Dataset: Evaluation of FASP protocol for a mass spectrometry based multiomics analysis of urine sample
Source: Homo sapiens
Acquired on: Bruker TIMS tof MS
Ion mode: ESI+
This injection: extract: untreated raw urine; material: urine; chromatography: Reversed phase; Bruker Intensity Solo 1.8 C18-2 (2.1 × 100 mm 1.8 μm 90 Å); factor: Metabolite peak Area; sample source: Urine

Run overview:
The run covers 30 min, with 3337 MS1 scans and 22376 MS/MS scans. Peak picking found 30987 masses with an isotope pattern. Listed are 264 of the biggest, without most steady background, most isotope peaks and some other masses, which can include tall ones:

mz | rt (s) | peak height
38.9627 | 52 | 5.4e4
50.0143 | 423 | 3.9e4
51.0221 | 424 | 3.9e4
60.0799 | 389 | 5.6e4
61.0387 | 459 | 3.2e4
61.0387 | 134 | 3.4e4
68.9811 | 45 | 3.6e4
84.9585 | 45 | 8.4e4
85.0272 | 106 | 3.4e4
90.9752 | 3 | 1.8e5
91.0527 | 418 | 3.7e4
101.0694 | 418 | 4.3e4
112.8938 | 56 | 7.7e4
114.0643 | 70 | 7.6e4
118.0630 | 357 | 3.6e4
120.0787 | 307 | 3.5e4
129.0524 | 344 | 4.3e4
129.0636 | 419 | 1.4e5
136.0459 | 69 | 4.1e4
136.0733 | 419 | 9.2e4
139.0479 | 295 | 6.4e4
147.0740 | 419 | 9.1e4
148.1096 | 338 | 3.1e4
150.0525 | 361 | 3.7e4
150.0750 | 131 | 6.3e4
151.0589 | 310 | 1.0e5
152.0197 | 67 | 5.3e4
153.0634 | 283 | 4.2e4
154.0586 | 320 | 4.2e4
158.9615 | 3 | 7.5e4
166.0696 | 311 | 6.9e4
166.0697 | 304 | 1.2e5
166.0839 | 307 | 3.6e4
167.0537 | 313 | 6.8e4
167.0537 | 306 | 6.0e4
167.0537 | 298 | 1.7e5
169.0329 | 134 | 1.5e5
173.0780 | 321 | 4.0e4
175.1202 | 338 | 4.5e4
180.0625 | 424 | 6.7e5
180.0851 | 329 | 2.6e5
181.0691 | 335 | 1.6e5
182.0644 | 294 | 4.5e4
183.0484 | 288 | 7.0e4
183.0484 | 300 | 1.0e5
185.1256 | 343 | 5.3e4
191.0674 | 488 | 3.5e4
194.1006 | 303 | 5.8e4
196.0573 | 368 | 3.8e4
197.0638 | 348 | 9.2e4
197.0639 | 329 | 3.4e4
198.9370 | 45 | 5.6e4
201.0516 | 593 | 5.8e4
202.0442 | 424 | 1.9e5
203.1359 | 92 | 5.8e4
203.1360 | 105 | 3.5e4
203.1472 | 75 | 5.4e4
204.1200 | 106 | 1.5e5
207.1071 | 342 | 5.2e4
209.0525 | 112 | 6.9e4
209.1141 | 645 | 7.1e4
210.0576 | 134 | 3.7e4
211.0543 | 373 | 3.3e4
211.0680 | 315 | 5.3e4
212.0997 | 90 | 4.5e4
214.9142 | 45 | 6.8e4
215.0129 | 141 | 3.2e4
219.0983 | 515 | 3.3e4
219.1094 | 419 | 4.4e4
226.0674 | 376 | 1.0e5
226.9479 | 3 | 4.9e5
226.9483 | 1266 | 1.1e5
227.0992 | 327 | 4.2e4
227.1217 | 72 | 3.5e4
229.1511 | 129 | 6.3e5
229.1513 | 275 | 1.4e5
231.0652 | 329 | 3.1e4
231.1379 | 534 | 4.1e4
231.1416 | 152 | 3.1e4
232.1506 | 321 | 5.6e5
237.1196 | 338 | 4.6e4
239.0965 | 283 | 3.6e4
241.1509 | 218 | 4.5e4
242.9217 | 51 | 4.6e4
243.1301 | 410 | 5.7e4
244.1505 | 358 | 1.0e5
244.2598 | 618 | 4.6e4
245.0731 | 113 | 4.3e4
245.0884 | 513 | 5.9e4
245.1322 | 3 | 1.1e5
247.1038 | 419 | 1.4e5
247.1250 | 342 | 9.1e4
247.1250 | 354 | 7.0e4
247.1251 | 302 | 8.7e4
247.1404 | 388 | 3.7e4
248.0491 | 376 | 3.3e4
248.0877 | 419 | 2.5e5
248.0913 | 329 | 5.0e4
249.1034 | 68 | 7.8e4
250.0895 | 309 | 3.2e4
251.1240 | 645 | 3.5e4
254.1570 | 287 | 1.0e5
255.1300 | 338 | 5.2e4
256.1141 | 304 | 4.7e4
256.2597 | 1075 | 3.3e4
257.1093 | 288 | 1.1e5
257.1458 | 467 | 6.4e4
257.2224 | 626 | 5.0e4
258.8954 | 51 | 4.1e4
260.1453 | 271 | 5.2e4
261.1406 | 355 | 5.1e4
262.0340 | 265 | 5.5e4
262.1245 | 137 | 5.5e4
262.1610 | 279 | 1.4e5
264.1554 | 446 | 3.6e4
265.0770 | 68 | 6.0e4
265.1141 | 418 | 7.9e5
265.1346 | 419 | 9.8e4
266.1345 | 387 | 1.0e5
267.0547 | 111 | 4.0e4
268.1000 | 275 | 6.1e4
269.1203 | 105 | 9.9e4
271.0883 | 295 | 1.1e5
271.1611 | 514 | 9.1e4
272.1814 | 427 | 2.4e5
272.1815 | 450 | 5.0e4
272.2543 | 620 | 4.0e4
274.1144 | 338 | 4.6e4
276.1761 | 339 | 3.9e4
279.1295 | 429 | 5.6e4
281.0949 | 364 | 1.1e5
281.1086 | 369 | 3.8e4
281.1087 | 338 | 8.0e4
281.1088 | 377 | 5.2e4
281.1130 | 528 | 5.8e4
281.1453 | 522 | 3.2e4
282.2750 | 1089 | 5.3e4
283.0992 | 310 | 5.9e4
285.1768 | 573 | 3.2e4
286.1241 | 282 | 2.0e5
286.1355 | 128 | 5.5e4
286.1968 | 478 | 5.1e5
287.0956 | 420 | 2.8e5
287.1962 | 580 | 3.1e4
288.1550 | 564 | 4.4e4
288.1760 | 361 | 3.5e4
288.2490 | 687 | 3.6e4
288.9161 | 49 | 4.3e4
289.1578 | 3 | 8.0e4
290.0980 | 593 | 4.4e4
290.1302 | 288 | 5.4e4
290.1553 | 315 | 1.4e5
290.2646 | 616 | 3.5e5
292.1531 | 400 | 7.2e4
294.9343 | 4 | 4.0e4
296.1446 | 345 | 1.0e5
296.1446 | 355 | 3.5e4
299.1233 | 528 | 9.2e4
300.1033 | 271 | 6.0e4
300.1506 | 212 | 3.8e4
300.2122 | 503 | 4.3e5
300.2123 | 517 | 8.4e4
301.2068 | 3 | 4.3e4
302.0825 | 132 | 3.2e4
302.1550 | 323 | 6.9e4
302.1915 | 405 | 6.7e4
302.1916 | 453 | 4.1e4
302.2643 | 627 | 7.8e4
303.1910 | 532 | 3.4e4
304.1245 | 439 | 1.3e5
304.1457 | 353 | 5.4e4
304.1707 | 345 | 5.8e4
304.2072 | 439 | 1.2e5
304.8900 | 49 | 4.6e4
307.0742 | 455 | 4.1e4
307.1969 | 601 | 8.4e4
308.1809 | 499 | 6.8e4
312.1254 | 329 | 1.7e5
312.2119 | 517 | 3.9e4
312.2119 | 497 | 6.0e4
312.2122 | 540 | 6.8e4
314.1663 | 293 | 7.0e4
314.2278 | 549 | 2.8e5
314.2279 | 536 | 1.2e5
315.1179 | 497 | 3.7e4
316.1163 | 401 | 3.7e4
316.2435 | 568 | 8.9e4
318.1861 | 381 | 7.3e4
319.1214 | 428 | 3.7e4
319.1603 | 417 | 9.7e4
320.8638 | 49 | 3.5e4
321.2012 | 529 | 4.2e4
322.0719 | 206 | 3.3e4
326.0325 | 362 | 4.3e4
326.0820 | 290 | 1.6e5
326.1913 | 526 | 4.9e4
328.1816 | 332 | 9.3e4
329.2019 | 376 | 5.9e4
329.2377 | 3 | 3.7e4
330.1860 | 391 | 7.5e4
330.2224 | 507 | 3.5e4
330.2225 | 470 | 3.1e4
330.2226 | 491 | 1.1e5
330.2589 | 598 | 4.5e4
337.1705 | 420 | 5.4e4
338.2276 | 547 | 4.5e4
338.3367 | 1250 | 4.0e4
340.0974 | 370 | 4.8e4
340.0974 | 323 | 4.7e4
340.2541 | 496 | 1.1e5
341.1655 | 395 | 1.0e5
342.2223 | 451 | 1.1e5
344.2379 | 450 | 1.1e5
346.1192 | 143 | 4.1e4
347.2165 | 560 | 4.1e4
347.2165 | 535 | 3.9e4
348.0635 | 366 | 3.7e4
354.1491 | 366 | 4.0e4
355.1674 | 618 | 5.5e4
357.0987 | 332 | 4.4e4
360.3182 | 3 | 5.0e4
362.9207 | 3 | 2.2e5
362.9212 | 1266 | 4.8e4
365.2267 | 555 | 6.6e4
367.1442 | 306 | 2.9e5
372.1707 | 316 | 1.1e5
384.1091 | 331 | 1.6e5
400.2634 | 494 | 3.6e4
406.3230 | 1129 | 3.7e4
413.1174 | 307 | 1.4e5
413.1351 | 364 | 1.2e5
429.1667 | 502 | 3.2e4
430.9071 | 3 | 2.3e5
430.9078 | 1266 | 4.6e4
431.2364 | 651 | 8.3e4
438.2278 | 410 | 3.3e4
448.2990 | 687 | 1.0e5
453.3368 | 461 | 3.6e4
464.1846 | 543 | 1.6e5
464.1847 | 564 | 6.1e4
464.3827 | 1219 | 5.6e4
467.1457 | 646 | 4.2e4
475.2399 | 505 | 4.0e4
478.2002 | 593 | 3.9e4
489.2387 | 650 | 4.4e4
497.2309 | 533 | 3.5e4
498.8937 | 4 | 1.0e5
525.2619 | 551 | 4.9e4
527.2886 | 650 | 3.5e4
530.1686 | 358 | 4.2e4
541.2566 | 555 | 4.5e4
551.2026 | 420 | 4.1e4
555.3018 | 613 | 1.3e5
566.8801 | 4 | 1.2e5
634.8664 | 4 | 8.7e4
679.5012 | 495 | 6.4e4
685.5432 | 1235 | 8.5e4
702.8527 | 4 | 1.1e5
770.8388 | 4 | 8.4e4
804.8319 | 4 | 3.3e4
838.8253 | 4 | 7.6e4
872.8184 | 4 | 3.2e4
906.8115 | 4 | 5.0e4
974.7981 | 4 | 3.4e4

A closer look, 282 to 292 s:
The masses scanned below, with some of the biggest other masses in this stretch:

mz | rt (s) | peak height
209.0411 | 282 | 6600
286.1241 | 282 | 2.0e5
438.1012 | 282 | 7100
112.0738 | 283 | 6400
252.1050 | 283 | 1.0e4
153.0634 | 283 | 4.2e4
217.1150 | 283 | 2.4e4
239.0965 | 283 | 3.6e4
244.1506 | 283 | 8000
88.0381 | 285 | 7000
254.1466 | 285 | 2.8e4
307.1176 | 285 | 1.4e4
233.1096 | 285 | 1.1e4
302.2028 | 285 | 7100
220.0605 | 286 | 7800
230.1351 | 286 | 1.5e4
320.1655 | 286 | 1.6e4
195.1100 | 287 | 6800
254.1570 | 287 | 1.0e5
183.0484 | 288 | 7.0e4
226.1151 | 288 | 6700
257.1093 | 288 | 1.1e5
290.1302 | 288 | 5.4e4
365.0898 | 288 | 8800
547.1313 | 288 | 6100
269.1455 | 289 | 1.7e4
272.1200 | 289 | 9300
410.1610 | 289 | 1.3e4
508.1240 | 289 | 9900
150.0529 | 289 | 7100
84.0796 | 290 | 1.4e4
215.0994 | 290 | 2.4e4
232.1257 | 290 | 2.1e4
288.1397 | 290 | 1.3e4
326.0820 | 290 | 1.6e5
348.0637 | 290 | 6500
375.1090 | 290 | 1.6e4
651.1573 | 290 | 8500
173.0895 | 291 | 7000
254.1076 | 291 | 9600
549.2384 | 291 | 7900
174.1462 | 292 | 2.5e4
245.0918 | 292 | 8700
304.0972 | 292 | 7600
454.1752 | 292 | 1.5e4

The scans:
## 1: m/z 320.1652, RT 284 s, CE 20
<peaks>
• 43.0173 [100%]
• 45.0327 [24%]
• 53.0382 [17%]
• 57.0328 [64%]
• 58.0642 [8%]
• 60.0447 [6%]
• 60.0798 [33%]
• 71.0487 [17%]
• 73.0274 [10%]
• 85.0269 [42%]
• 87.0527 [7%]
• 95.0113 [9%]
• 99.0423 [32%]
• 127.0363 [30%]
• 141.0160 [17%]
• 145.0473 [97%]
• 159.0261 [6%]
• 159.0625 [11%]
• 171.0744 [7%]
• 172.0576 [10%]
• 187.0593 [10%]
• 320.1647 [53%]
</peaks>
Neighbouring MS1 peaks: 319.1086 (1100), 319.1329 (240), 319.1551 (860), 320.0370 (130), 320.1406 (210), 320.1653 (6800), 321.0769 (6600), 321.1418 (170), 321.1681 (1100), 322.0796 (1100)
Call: Low-mass fragments fit 73.0274 C3H5O2+, 60.0798 C3H10N+, 60.0447 C2H6NO+, 58.0642 C3H8N+, 57.0328 C3H5O+, 45.0327 C2H5O+, 43.0173 C2H3O+. No formula scored well. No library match.

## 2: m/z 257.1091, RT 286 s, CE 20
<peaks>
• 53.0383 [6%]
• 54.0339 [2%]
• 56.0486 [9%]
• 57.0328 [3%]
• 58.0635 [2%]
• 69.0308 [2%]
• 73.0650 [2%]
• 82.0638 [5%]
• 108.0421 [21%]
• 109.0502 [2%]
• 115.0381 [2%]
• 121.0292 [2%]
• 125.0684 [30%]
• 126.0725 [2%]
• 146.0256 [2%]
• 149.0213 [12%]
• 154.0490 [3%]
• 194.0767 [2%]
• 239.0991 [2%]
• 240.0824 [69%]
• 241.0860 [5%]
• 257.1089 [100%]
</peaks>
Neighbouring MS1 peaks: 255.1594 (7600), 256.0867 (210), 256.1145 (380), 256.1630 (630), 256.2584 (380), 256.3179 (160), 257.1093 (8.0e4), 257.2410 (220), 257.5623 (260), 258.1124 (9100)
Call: Ion formula probably C11H17N2O5+.

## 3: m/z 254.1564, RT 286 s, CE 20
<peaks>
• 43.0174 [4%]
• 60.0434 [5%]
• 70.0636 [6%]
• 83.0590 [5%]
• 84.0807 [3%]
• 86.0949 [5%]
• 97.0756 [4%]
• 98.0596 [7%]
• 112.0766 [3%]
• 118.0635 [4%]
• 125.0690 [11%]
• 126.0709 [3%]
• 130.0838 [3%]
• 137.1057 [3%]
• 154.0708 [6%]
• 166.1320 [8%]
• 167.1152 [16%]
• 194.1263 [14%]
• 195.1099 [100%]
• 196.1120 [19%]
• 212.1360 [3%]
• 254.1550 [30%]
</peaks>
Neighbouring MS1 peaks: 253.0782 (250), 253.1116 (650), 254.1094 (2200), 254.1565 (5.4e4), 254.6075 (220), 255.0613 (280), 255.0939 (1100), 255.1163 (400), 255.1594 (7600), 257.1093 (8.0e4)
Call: Ion C11H20N5O2+, likely [M+H]+ of C11H19N5O2; structure open. Likely class: Carboxylic acids and derivatives. This scan alone may not settle the call.
Peaks: 194.1263 = C10H16N3O+ (CH4N2O lost); 166.1320 = C9H16N3+ (C2H4N2O2 lost); 154.0708 = C5H8N5O+; 98.0596 = C5H8NO+; 97.0756 = C5H9N2+; 86.0949 = C5H12N+; 83.0590 = C4H7N2+; 70.0636 = C4H8N+; 60.0434 = C2H6NO+
Chance of each structure for C11H19N5O2 [M+H]+: Verpacamide A, NC(N)=NCCCC1NC(=O)C2CCCN2C1=O 0.48; other 0.52

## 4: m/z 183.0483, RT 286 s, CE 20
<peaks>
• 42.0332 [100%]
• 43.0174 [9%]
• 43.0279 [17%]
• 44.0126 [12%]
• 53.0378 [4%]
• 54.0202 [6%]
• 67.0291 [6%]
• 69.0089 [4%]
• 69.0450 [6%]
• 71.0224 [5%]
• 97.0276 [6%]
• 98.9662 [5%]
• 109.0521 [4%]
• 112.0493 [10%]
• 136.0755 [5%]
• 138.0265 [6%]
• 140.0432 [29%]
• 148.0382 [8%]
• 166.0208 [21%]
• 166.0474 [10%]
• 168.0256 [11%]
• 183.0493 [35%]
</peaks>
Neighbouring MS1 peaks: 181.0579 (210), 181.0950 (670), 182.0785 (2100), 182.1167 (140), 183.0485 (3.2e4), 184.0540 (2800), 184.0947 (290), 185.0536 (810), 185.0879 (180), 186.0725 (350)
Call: [M+H]+ of C6H6N4O3; a weak lead is 7-Methyluric acid, Cn1c(=O)[nH]c2[nH]c(=O)[nH]c(=O)c21 or something close to it. Likely class: Imidazopyrimidines.
Peaks: 183.0493 = precursor; 140.0432 = C5H6N3O2+ (HNCO lost); 112.0493 = C4H6N3O+ (C2HNO2 lost); 71.0224 = C2H3N2O+; 69.0450 = C3H5N2+; 67.0291 = C3H3N2+; 53.0378 = C4H5+; 44.0126 = CH2NO+; 43.0174 = C2H3O+; 42.0332 = C2H4N+
Chance of each structure for C6H6N4O3 [M+H]+: 7-Methyluric acid, Cn1c(=O)[nH]c2[nH]c(=O)[nH]c(=O)c21 0.32; 3-hydroxy-8-methyl-7H-purine-2,6-dione, Cc1nc2c([nH]1)c(=O)[nH]c(=O)n2O 0.05; 5-methyl-3,7-dihydropurine-2,6,8-trione, CC12NC(=O)N=C1NC(=O)NC2=O 0.04; 1-methyl-2,7-dihydropyrazolo[3,4-d]pyrimidine-3,4,6-trione, Cn1[nH]c(=O)c2c(=O)[nH]c(=O)[nH]c21 0.03; 7-hydroxy-8-methyl-3H-purine-2,6-dione, Cc1nc2[nH]c(=O)[nH]c(=O)c2n1O 0.03; other 0.53

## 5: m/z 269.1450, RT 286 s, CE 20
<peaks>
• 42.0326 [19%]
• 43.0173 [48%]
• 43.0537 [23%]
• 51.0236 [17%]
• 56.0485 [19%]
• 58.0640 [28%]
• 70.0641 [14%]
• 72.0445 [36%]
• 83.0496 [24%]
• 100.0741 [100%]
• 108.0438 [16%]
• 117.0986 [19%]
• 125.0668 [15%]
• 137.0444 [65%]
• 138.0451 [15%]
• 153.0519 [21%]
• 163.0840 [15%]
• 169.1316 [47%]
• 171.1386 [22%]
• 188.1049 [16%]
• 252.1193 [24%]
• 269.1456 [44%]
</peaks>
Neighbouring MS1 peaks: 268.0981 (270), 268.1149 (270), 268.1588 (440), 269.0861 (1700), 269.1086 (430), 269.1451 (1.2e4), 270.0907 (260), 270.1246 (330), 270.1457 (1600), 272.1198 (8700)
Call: Losses from the precursor: NH3 to 252.1193. Low-mass fragments fit 72.0445 C3H6NO+, 70.0641 C4H8N+, 58.0640 C3H8N+, 56.0485 C3H6N+, 51.0236 C4H3+, 43.0537 C3H7+, 43.0173 C2H3O+, 42.0326 C2H4N+. No formula scored well. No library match.

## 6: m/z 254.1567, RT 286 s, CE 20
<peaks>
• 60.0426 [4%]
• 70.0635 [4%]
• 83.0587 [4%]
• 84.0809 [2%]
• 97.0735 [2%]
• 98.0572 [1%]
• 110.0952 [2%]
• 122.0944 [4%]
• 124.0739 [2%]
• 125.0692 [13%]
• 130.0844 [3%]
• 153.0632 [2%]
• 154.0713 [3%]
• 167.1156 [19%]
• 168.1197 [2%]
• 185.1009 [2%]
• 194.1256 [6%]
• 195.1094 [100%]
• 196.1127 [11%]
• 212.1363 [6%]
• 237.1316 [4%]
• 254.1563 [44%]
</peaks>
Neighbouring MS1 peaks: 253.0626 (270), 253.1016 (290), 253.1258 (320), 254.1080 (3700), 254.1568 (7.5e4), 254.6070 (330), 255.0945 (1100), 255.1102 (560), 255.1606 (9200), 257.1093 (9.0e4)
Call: Ion C11H20N5O2+, likely [M+H]+ of C11H19N5O2; structure open. Likely class: Carboxylic acids and derivatives. This scan alone may not settle the call.
Peaks: 212.1363 = C10H18N3O2+ (CH2N2 lost); 194.1256 = C10H16N3O+ (CH4N2O lost); 125.0692 = C6H9N2O+; 122.0944 = C8H12N+; 83.0587 = C4H7N2+
Chance of each structure for C11H19N5O2 [M+H]+: Verpacamide A, NC(N)=NCCCC1NC(=O)C2CCCN2C1=O 0.48; other 0.52

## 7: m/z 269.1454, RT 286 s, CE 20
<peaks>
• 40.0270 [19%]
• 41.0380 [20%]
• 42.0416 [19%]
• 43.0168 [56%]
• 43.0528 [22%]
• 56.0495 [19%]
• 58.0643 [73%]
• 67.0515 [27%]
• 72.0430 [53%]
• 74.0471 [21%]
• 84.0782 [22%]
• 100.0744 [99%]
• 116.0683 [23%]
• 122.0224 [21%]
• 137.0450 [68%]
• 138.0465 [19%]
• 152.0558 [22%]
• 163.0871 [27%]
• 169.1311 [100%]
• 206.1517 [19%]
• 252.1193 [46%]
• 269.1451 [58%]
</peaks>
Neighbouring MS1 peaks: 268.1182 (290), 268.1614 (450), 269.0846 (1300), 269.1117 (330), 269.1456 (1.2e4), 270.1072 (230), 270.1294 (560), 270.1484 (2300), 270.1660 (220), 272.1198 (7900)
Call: Losses from the precursor: NH3 to 252.1193. Tentative formulas, best first: C13H21N2O4+ 0.53. The first would be C13H20N2O4 as [M+H]+. Under C13H21N2O4+: peaks explained: 252.1193 C13H18NO4+, 169.1311 C9H17N2O+, 163.0871 C9H11N2O+, 122.0224 C6H4NO2+, 116.0683 C5H10NO2+, 100.0744 C5H10NO+, 72.0430 C3H6NO+, 58.0643 C3H8N+, 56.0495 C3H6N+, 43.0528 C3H7+, 43.0168 C2H3O+, 41.0380 C3H5+. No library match.

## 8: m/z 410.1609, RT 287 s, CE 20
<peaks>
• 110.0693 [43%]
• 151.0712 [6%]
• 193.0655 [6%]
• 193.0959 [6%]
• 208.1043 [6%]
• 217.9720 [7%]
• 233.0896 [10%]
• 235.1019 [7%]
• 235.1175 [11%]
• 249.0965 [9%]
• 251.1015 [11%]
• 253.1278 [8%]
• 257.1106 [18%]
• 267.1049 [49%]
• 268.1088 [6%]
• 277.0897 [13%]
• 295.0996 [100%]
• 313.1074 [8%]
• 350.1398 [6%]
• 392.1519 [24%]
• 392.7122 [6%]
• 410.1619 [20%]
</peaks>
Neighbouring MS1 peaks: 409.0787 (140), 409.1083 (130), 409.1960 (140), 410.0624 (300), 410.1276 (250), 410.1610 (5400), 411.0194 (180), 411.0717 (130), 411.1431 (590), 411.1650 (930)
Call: Ion C17H24N5O7+, likely [M+H]+ of C17H23N5O7; structure open. This scan alone may not settle the call.
Peaks: 410.1619 = precursor; 392.1519 = C17H22N5O6+ (H2O lost); 295.0996 = C12H15N4O5+; 277.0897 = C12H13N4O4+; 251.1015 = C12H15N2O4+; 235.1019 = C7H15N4O5+; 193.0959 = C10H13N2O2+; 193.0655 = C14H9O+; 151.0712 = C4H11N2O4+; 110.0693 = C5H8N3+
Chance of each structure for C17H23N5O7 [M+H]+: CC(=O)NC(CC(=O)O)C(=O)NC(Cc1cnc[nH]1)C(=O)N1CCCC1C(=O)O (in silico) 0.15; other 0.85

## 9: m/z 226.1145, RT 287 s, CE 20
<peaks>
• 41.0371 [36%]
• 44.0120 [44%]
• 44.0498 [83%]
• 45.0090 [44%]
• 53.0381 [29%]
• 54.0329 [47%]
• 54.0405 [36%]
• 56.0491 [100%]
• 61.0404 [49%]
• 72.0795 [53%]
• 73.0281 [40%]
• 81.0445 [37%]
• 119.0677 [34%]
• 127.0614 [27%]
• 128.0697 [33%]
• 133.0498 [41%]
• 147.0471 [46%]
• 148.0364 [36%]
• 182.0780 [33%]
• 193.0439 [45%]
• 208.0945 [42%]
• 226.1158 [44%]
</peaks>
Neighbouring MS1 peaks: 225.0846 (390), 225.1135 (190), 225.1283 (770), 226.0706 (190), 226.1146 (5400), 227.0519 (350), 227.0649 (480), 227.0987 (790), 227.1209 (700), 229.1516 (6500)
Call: Low-mass fragments fit 73.0281 C3H5O2+, 72.0795 C4H10N+, 56.0491 C3H6N+, 54.0329 C3H4N+, 44.0498 C2H6N+, 41.0371 C3H5+. Tentative formulas, best first: C11H14F2N3+ 0.19. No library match.

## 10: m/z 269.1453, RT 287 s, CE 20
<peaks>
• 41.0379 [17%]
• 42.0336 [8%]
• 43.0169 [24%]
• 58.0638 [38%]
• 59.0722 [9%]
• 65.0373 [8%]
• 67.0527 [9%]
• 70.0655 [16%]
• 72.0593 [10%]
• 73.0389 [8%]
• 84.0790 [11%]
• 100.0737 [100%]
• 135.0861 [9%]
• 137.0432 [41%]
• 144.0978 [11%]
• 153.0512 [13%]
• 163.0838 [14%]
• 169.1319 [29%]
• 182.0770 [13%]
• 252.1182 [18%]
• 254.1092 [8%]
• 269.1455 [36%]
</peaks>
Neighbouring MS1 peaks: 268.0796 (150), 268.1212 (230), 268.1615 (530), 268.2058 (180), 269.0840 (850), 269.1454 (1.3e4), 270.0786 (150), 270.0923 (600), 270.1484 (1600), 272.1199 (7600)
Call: Losses from the precursor: NH3 to 252.1182. Low-mass fragments fit 84.0790 C5H10N+, 73.0389 C2H5N2O+, 70.0655 C4H8N+, 58.0638 C3H8N+, 43.0169 C2H3O+, 42.0336 C2H4N+, 41.0379 C3H5+. Tentative formulas, best first: C11H22N2NaO4+ 0.32. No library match.

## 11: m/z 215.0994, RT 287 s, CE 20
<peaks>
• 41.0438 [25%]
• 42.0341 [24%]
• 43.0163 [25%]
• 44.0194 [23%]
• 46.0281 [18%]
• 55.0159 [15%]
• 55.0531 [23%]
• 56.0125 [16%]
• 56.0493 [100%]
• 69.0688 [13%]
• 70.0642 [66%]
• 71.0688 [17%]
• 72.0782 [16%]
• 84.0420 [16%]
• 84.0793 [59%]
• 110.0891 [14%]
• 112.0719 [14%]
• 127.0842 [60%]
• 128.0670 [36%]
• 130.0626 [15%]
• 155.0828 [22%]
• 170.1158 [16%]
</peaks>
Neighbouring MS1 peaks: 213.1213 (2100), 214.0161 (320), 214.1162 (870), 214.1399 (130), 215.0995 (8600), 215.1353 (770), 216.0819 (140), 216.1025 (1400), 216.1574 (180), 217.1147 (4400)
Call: Low-mass fragments fit 84.0793 C5H10N+, 70.0642 C4H8N+, 69.0688 C5H9+, 56.0493 C3H6N+, 55.0531 C4H7+, 55.0159 C3H3O+, 43.0163 C2H3O+, 42.0341 C2H4N+. No formula scored well. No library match.

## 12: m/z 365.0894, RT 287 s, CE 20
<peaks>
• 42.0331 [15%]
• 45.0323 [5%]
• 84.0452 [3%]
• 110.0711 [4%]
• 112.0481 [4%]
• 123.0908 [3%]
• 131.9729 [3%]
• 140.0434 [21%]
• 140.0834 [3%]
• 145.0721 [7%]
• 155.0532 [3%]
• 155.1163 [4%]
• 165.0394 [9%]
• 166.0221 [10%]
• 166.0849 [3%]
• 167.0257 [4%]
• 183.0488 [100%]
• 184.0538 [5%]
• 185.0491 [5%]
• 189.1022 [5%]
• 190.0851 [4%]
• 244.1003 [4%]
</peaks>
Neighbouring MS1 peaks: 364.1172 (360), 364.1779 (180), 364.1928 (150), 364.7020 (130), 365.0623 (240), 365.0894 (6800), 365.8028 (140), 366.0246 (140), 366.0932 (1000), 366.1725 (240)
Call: Appears at about the same time as scan 4, and the two masses fit one molecule, C6H6N4O3, as [M+H]+ there and [2M+H]+ here. Without that clue: The ion at 183.0488 would be the monomer if this is a proton-bound dimer. Low-mass fragments fit 166.0221 C6H4N3O3+, 42.0331 C2H4N+. Tentative formulas, best first: C15H17N4O5S+ 0.24. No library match.

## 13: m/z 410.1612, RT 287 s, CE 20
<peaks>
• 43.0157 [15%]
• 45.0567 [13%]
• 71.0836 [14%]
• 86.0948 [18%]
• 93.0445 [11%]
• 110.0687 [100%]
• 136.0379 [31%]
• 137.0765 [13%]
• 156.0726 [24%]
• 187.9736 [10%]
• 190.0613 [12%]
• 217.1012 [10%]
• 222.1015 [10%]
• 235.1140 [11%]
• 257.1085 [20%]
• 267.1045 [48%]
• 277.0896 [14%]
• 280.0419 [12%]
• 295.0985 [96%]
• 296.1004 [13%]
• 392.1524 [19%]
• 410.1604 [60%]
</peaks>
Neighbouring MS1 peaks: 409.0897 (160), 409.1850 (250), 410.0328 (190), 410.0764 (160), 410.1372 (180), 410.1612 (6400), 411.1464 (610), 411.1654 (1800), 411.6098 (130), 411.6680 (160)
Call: Ion C17H24N5O7+, likely [M+H]+ of C17H23N5O7; structure open. This scan alone may not settle the call.
Peaks: 410.1604 = precursor; 392.1524 = C17H22N5O6+ (H2O lost); 280.0419 = C12H10NO7+; 277.0896 = C12H13N4O4+; 257.1085 = C6H17N4O7+; 235.1140 = C10H19O6+; 222.1015 = C14H12N3+; 190.0613 = C9H8N3O2+; 136.0379 = C7H6NO2+; 93.0445 = C5H5N2+; 86.0948 = C5H12N+; 71.0836 = C5H11+
Chance of each structure for C17H23N5O7 [M+H]+: CC(=O)NC(CC(=O)O)C(=O)NC(Cc1cnc[nH]1)C(=O)N1CCCC1C(=O)O (in silico) 0.15; other 0.85

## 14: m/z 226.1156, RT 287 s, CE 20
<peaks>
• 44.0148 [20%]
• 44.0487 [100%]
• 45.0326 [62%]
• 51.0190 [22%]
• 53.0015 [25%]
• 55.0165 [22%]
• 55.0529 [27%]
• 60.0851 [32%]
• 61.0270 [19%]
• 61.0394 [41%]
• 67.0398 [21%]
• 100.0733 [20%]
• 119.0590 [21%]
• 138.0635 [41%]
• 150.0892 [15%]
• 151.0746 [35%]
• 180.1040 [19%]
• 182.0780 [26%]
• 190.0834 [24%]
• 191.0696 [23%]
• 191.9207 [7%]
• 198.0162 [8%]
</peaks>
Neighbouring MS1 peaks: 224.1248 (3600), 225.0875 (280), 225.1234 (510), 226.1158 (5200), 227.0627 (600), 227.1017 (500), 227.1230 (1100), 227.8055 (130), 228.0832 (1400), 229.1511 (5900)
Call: Low-mass fragments fit 61.0270 C2H5O2+, 55.0529 C4H7+, 55.0165 C3H3O+, 45.0326 C2H5O+, 44.0487 C2H6N+. No formula scored well. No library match.

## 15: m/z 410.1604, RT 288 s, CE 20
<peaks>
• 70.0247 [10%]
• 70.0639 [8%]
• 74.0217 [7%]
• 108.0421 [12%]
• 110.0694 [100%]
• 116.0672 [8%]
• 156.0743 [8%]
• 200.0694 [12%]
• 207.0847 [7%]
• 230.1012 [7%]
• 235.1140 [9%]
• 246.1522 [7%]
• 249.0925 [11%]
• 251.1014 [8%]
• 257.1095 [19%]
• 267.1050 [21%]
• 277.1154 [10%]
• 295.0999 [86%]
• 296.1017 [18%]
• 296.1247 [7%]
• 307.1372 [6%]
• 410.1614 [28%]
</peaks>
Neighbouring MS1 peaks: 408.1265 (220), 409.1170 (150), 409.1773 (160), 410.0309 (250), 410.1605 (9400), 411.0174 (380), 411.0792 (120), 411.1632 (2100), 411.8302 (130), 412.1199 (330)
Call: Ion C17H24N5O7+, likely [M+H]+ of C17H23N5O7; structure open. This scan alone may not settle the call.
Peaks: 410.1614 = precursor; 307.1372 = C14H19N4O4+; 296.1247 = C13H18N3O5+; 295.0999 = C12H15N4O5+; 251.1014 = C12H15N2O4+; 246.1522 = C9H20N5O3+; 235.1140 = C10H19O6+; 200.0694 = C12H10NO2+; 156.0743 = C6H10N3O2+; 110.0694 = C5H8N3+; 70.0639 = C4H8N+
Chance of each structure for C17H23N5O7 [M+H]+: CC(=O)NC(CC(=O)O)C(=O)NC(Cc1cnc[nH]1)C(=O)N1CCCC1C(=O)O (in silico) 0.15; other 0.85

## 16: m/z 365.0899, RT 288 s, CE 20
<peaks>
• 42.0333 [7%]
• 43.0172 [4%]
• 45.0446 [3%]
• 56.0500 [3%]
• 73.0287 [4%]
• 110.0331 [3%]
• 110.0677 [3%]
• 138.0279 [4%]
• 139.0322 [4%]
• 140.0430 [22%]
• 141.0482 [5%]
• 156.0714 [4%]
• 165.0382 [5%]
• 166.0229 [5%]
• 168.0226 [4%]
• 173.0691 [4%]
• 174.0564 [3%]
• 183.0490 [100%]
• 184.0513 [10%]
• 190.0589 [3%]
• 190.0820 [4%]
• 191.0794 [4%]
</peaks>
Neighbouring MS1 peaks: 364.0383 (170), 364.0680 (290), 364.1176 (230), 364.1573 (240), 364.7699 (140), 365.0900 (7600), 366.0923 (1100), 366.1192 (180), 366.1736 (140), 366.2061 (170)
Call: Comes out with scan 4, and together they fit one molecule, C6H6N4O3, as [M+H]+ there and [2M+H]+ here. From this scan alone: The ion at 183.0490 would be the monomer if this is a proton-bound dimer. Low-mass fragments fit 140.0430 C5H6N3O2+, 42.0333 C2H4N+. Tentative formulas, best first: C15H17N4O5S+ 0.22. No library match.

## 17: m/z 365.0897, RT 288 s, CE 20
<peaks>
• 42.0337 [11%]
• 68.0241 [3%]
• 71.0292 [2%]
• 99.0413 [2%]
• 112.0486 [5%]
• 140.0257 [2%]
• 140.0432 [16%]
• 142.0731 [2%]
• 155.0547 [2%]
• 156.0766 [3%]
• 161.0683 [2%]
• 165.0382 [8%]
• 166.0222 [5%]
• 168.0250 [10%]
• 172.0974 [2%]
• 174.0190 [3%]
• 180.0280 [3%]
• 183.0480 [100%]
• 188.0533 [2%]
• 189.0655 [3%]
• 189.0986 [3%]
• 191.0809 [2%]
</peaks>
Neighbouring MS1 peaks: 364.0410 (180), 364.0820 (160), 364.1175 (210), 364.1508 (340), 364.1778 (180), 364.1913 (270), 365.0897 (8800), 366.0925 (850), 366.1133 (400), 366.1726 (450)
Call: Comes out with scan 4, and together they fit one molecule, C6H6N4O3, as [M+H]+ there and [2M+H]+ here. Going by this scan only: The ion at 183.0480 would be the monomer if this is a proton-bound dimer. Low-mass fragments fit 166.0222 C6H4N3O3+, 42.0337 C2H4N+. Tentative formulas, best first: C15H17N4O5S+ 0.12. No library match.

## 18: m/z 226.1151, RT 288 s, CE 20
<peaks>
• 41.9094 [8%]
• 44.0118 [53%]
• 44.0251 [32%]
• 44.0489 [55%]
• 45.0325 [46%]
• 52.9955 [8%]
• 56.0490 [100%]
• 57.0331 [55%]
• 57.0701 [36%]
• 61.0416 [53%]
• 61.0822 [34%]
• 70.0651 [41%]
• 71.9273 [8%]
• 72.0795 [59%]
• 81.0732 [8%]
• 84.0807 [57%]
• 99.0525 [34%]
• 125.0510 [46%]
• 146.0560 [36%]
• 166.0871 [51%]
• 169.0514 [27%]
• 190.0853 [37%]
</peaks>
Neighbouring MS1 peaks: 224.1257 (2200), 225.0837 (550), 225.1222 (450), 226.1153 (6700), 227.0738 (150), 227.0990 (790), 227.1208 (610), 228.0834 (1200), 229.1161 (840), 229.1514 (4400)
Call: Low-mass fragments fit 84.0807 C5H10N+, 72.0795 C4H10N+, 70.0651 C4H8N+, 57.0701 C4H9+, 57.0331 C3H5O+, 56.0490 C3H6N+, 45.0325 C2H5O+, 44.0489 C2H6N+. No formula scored well. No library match.

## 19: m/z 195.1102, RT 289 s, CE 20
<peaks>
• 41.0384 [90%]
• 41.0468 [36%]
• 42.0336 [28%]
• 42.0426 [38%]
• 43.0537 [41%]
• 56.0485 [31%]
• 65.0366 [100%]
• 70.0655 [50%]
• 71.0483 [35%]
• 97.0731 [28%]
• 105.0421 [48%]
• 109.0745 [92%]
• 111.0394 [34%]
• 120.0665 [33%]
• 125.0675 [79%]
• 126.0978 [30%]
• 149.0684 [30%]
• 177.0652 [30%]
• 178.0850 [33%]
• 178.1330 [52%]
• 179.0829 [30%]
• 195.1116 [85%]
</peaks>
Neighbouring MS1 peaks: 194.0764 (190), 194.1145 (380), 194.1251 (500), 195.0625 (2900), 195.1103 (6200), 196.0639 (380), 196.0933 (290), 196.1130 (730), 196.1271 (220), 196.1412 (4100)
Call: Comes out with scan 3, whose fragments include this mass, so it may be a piece broken off in the ion source. From this scan alone: Ion formula probably C10H15N2O2+. This spectrum alone may not be enough to confirm it.
Peaks: 195.1116 = precursor; 178.0850 = C10H12NO2+ (NH3 lost); 149.0684 = C8H9N2O+ (C2H6O lost); 109.0745 = C6H9N2+ (C4H6O2 lost); 71.0483 = C4H7O+; 70.0655 = C4H8N+; 65.0366 = C5H5+; 56.0485 = C3H6N+; 43.0537 = C3H7+; 42.0336 = C2H4N+; 41.0384 = C3H5+
Chance of each structure for C10H14N2O2 [M+H]+: O=C1C2CCCN2C(=O)C2CCCN12 0.25; C=CCC1NC(=O)C2CCCN2C1=O 0.05; other 0.70

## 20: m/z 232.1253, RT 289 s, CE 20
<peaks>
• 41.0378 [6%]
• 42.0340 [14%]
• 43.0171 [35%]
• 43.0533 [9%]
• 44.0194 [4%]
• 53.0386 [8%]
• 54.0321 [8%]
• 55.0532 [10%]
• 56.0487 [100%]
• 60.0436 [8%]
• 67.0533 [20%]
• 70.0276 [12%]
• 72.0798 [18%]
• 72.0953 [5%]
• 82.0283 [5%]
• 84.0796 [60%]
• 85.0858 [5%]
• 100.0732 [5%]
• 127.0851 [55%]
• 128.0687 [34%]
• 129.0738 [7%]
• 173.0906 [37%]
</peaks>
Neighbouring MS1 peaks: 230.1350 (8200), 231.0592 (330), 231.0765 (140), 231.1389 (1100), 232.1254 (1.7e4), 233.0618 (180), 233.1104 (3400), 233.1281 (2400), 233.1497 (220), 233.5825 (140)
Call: [M+H]+ of C9H17N3O4; a weak lead is N-acetylhomocitrulline, CC(=O)NC(CCCCNC(N)=O)C(=O)O or something close to it. Likely class: Carboxylic acids and derivatives.
Peaks: 173.0906 = C7H13N2O3+ (C2H5NO lost); 128.0687 = C6H10NO2+; 127.0851 = C6H11N2O+; 84.0796 = C5H10N+; 82.0283 = C4H4NO+; 72.0798 = C4H10N+; 70.0276 = C3H4NO+; 67.0533 = C5H7+; 60.0436 = C2H6NO+; 56.0487 = C3H6N+; 55.0532 = C4H7+; 54.0321 = C3H4N+; 53.0386 = C4H5+; 43.0533 = C3H7+; 43.0171 = C2H3O+; 42.0340 = C2H4N+; 41.0378 = C3H5+
Chance of each structure for C9H17N3O4 [M+H]+: N-acetylhomocitrulline, CC(=O)NC(CCCCNC(N)=O)C(=O)O 0.41; CC(=O)NC(=O)NCCCCC(N)C(=O)O (in silico) 0.04; other 0.55

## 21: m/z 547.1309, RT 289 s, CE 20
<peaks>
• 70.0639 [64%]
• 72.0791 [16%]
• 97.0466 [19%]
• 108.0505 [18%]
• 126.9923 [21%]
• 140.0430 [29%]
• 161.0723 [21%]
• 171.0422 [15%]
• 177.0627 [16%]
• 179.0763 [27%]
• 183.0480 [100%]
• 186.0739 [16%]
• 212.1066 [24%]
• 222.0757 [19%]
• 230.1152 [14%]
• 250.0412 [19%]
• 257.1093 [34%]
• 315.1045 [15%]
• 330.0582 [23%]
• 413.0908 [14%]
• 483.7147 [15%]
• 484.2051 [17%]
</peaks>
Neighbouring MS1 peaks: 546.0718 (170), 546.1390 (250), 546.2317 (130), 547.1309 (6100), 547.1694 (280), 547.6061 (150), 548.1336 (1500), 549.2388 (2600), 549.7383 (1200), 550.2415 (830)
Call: Low-mass fragments fit 140.0430 C5H6N3O2+, 72.0791 C4H10N+, 70.0639 C4H8N+. No formula scored well. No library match.

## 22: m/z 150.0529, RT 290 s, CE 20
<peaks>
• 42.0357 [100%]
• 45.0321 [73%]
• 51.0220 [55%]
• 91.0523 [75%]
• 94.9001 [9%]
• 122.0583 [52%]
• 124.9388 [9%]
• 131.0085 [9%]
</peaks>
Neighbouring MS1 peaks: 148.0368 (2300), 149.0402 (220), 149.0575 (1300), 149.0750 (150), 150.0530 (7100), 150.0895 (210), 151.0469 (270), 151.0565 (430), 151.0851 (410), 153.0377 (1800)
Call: Ion formula C6H9NNaO2+; adduct and structure open. Another ion of the same compound would help confirm this.
Peaks: 122.0583 = C5H9NNaO+ (CO lost); 45.0321 = C2H5O+

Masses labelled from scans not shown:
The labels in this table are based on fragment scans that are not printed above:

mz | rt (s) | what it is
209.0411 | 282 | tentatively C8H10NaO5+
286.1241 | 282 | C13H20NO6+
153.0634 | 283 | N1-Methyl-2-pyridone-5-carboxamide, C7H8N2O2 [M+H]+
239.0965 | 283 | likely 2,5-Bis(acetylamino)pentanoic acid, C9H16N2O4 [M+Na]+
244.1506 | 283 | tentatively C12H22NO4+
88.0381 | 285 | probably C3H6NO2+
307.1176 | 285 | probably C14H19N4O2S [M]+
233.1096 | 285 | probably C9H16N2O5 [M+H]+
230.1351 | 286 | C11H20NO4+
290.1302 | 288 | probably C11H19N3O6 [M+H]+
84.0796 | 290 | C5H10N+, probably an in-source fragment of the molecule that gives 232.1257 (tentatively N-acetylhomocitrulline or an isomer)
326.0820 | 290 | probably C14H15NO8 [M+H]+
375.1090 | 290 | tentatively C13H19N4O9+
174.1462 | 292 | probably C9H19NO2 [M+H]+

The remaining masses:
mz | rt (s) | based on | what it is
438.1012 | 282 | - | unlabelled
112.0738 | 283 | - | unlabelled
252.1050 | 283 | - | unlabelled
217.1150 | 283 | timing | probably [M+H]+ of the molecule that gives 239.0965 (likely 2,5-Bis(acetylamino)pentanoic acid)
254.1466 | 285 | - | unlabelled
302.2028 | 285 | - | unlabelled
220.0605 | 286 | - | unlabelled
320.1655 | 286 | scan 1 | unlabelled
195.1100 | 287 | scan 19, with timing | C10H15N2O2+, probably an in-source fragment of the molecule that gives 254.1570 (C11H19N5O2)
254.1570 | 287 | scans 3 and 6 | probably C11H19N5O2 [M+H]+
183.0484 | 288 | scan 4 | tentatively 7-Methyluric acid or an isomer, C6H6N4O3 [M+H]+
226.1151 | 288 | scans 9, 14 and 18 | unlabelled
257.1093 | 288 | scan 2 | tentatively C11H17N2O5+
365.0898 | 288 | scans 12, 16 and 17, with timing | probably [2M+H]+ of the molecule that gives 183.0484 (tentatively 7-Methyluric acid or an isomer)
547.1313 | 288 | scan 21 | unlabelled
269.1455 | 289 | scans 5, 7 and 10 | unlabelled
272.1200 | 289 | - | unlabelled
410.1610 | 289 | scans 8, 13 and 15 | probably C17H23N5O7 [M+H]+
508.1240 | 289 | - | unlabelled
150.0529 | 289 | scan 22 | probably C6H9NNaO2+
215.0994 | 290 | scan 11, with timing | probably [M+H-NH3]+ of the molecule that gives 232.1257 (tentatively N-acetylhomocitrulline or an isomer)
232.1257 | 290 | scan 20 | tentatively N-acetylhomocitrulline or an isomer, C9H17N3O4 [M+H]+
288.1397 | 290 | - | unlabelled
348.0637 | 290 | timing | probably [M+Na]+ of the molecule that gives 326.0820 (C14H15NO8)
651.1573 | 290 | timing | probably [2M+H]+ of the molecule that gives 326.0820 (C14H15NO8)
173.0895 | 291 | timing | probably an in-source fragment of the molecule that gives 232.1257 (tentatively N-acetylhomocitrulline or an isomer)
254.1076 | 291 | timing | probably [M+Na]+ of the molecule that gives 232.1257 (tentatively N-acetylhomocitrulline or an isomer)
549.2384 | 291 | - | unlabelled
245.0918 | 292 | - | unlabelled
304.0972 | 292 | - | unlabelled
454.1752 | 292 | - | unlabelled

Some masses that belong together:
- At 283 s, 2 masses probably come from one molecule, likely 2,5-Bis(acetylamino)pentanoic acid (C9H16N2O4): 239.0965 [M+Na]+ and 217.1150 [M+H]+.
- At 287 s, 2 masses probably come from one molecule, C11H19N5O2: 254.1570 [M+H]+ and 195.1100 fragment.
- At 288 s, 2 masses probably come from one molecule, tentatively 7-Methyluric acid or an isomer (C6H6N4O3): 183.0484 [M+H]+ and 365.0898 [2M+H]+.
- At 290 s, 5 masses probably come from one molecule, tentatively N-acetylhomocitrulline or an isomer (C9H17N3O4): 232.1257 [M+H]+, 254.1076 [M+Na]+, 215.0994 [M+H-NH3]+, 84.0796 fragment and 173.0895 fragment.
- At 290 s, 3 masses probably come from one molecule, C14H15NO8: 326.0820 [M+H]+, 348.0637 [M+Na]+ and 651.1573 [2M+H]+.